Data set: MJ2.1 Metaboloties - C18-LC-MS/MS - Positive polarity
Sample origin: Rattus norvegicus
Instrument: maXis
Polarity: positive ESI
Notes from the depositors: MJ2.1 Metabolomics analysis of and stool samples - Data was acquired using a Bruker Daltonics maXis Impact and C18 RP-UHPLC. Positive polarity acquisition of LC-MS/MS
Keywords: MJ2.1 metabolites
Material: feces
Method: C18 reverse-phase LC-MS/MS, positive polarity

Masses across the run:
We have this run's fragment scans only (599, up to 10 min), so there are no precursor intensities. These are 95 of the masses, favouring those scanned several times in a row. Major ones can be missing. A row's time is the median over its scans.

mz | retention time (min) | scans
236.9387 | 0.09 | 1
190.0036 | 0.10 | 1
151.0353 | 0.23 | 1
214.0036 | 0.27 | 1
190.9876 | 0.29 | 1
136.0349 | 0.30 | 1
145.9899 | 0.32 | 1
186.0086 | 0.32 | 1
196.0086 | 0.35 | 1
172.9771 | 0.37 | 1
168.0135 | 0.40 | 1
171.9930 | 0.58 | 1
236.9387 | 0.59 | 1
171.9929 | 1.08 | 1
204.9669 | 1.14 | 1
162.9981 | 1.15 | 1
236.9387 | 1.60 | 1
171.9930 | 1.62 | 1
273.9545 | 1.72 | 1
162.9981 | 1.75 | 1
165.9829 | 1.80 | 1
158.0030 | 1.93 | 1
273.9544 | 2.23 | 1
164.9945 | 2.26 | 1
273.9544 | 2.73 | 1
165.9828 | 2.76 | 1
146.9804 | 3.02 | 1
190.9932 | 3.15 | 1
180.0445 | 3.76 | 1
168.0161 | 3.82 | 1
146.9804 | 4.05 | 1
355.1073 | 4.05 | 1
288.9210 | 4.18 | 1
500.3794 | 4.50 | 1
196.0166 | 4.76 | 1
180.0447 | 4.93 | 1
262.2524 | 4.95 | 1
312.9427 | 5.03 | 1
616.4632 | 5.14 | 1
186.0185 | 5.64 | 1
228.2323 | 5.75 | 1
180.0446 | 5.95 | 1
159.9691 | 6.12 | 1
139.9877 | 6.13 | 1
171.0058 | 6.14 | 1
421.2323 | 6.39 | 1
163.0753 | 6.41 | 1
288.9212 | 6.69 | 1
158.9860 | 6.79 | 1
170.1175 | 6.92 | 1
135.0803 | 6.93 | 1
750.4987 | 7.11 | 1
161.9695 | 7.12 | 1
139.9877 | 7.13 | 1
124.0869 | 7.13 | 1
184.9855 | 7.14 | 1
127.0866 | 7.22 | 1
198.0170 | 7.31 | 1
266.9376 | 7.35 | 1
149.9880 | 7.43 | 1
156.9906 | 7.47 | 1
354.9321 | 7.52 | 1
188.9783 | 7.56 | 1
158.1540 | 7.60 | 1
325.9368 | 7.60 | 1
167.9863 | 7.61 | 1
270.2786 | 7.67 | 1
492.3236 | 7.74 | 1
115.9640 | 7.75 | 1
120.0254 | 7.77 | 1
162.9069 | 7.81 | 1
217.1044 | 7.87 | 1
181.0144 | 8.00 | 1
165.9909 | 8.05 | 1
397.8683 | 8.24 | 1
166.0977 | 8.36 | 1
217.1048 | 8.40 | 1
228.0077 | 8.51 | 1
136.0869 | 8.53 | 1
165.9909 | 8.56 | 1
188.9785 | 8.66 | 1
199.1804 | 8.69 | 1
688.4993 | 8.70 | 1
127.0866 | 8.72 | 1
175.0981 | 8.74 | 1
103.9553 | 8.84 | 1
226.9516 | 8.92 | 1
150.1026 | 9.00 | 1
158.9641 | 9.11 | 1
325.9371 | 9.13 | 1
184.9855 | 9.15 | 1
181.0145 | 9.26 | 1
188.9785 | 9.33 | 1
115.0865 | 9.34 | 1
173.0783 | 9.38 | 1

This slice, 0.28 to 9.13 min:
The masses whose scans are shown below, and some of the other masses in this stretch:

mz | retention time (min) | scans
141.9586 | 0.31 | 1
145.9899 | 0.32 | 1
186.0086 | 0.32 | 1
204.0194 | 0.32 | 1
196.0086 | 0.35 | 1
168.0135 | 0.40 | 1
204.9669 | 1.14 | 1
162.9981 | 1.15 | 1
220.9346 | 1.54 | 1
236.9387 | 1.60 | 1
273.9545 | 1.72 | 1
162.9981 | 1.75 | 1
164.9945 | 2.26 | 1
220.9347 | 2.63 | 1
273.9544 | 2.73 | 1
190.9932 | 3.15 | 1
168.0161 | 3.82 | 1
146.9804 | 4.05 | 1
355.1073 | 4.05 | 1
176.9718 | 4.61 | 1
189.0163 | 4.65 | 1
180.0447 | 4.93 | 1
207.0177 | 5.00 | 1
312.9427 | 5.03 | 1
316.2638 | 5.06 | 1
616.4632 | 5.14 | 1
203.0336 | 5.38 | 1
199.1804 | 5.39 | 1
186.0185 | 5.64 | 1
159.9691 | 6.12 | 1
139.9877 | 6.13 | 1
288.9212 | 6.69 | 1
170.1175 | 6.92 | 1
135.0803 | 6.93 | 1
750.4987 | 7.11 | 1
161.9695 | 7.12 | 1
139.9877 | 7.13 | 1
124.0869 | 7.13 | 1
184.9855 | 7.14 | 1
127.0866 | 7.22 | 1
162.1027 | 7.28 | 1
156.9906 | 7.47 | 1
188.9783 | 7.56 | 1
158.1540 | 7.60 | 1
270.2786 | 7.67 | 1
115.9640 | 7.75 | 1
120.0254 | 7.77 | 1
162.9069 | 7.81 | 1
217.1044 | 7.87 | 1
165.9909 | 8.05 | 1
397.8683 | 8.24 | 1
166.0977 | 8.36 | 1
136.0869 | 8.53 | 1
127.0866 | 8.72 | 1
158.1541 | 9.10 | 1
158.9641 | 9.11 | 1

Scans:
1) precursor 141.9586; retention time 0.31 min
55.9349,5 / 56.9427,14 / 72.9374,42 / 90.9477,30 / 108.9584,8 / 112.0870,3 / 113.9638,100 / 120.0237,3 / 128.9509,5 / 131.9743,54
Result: Likely inorganic or metal-containing ion.

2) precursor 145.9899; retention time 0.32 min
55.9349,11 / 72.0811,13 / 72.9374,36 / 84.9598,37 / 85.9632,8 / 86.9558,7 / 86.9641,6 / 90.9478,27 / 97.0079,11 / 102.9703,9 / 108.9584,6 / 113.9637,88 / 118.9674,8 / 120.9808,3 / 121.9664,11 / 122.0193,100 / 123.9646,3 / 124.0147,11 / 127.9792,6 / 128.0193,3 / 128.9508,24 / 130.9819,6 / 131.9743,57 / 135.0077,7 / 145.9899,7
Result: Likely inorganic or metal-containing ion.

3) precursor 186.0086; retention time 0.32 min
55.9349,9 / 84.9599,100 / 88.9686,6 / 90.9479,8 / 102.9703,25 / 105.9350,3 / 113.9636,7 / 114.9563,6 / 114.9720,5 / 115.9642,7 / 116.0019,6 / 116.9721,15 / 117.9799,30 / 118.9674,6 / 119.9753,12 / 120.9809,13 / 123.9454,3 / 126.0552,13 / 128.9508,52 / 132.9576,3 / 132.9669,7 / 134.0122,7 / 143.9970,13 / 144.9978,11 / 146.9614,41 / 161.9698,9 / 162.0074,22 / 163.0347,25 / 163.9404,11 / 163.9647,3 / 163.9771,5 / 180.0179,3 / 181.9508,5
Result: Likely inorganic or metal-containing ion.

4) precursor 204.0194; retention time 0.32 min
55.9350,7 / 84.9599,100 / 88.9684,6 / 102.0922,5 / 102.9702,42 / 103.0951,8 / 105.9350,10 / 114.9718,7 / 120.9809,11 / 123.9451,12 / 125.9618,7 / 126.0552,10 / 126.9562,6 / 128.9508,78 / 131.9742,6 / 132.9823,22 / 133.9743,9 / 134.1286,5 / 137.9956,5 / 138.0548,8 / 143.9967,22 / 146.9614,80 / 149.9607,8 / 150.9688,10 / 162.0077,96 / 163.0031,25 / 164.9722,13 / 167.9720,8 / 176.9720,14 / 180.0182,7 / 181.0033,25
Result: Likely inorganic or metal-containing ion.

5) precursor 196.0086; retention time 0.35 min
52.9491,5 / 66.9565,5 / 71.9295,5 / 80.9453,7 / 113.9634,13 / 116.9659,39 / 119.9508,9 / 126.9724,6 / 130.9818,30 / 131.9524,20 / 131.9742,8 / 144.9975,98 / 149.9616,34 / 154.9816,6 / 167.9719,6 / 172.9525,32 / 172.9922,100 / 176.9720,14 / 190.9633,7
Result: Likely inorganic or metal-containing ion.

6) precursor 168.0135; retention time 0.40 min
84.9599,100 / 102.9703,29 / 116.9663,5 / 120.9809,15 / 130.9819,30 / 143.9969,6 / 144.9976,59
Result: Likely inorganic or metal-containing ion.

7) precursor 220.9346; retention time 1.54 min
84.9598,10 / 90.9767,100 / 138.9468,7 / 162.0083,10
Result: Likely inorganic or metal-containing ion.

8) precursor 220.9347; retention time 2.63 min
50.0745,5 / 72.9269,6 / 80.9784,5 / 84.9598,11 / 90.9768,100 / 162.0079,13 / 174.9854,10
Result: Likely inorganic or metal-containing ion.

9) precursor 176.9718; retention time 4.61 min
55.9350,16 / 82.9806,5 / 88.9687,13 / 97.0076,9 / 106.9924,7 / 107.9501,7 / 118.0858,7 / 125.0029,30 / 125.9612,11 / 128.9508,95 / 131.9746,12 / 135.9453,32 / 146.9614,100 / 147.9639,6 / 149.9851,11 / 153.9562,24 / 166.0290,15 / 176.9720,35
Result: Likely inorganic or metal-containing ion.

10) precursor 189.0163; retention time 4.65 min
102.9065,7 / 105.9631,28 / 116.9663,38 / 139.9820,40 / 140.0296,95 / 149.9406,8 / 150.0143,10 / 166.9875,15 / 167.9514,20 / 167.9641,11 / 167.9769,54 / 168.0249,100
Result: Likely inorganic or metal-containing ion.

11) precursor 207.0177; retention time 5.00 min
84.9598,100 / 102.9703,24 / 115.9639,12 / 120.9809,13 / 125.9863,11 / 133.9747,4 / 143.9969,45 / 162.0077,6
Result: Likely inorganic or metal-containing ion.

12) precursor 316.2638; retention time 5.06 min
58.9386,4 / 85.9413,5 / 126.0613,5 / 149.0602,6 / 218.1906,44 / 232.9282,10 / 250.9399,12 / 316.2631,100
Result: Ion formula probably C21H34NO+.
Fragment ions:
  218.1906 C15H24N+ (loss of C6H10O)
  316.2631 C21H34NO+ (precursor)

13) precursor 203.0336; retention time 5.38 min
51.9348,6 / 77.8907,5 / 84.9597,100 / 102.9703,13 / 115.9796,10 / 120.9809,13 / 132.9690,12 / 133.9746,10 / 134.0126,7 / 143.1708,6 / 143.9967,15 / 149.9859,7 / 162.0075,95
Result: Reads as calcium adduct ion (CaC5H11N2O4+).

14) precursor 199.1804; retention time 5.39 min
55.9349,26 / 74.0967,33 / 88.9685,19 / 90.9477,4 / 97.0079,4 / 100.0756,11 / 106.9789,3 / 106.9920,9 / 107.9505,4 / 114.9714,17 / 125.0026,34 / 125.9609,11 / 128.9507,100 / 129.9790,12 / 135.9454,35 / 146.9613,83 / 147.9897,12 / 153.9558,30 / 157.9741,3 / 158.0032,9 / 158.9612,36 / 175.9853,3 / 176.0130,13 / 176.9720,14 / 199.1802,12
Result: Ion formula probably C11H23N2O+. This spectrum alone may not be enough to confirm it. Some main peaks are unassigned, so the spectrum may be mixed.

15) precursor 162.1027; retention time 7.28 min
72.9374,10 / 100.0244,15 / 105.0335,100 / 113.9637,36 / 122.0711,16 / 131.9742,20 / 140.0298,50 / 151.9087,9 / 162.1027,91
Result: Ion formula probably C9H12N3+. This spectrum alone may not be enough to confirm it.

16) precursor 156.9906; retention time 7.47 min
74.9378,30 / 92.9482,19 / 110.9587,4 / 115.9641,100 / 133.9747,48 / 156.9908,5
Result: Likely inorganic or metal-containing ion.

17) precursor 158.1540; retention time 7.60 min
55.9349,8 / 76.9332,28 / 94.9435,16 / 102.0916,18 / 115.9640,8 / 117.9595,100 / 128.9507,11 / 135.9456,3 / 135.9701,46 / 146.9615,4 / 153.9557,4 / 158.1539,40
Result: Ion C9H20NO+, likely [M+H]+ of C9H19NO; structure open. Some main peaks are unassigned, so the spectrum may be mixed.

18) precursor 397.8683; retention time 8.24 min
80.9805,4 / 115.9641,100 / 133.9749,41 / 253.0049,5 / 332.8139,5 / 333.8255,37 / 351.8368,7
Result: Likely inorganic or metal-containing ion.

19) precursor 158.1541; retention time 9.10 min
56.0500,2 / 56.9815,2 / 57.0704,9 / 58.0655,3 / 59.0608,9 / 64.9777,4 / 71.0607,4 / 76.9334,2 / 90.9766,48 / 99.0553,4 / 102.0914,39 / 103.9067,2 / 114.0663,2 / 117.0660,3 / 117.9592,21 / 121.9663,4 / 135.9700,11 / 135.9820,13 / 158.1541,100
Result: Ion C9H20NO+, likely [M+H]+ of C9H19NO; structure open.

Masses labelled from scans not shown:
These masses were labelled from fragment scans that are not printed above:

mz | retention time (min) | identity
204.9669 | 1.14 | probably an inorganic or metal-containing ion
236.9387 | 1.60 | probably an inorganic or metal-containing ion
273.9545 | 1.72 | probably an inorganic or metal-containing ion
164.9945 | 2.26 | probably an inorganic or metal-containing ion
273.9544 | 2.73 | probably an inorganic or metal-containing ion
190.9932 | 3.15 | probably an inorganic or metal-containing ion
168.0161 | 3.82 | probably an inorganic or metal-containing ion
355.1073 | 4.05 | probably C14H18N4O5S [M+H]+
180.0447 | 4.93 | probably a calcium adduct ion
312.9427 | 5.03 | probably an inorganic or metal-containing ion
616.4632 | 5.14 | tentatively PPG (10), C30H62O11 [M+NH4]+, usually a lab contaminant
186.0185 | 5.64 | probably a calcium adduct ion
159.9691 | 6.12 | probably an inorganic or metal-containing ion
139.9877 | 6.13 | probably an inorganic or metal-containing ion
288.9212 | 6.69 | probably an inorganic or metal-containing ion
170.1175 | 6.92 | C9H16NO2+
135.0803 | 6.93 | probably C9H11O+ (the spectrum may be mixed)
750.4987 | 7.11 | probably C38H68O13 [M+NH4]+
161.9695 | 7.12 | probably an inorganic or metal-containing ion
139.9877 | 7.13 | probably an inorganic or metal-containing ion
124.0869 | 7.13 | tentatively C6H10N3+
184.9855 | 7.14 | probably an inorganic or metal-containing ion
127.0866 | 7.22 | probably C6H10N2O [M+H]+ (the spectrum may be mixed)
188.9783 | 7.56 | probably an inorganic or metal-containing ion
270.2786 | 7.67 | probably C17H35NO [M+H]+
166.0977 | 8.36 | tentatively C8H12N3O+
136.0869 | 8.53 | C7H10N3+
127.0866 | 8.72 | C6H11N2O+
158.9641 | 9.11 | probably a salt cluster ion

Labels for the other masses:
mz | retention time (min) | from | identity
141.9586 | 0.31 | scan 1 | probably an inorganic or metal-containing ion
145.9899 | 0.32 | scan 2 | probably an inorganic or metal-containing ion
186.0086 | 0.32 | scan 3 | probably an inorganic or metal-containing ion
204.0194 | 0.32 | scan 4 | probably an inorganic or metal-containing ion
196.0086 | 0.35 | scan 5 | probably an inorganic or metal-containing ion
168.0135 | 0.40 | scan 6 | probably an inorganic or metal-containing ion
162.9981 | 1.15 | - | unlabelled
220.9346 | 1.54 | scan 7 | probably an inorganic or metal-containing ion
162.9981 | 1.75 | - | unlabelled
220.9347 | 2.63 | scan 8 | probably an inorganic or metal-containing ion
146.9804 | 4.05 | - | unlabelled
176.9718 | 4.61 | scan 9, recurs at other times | probably an inorganic or metal-containing ion (perhaps background, or a peak's tail)
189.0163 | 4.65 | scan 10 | probably an inorganic or metal-containing ion
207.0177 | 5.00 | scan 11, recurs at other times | probably an inorganic or metal-containing ion (perhaps background, or a peak's tail)
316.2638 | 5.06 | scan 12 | tentatively C21H34NO+
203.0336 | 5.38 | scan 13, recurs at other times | probably a calcium adduct ion (perhaps background, or a peak's tail)
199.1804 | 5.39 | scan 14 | tentatively C11H23N2O+ (the spectrum may be mixed)
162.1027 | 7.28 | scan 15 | tentatively C9H12N3+
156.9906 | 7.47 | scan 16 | probably an inorganic or metal-containing ion
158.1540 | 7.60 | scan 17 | probably C9H19NO [M+H]+ (the spectrum may be mixed)
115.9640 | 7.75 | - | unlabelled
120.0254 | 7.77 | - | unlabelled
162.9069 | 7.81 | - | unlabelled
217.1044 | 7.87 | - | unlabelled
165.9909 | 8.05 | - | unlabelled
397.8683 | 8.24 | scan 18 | probably an inorganic or metal-containing ion
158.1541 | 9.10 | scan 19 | probably C9H19NO [M+H]+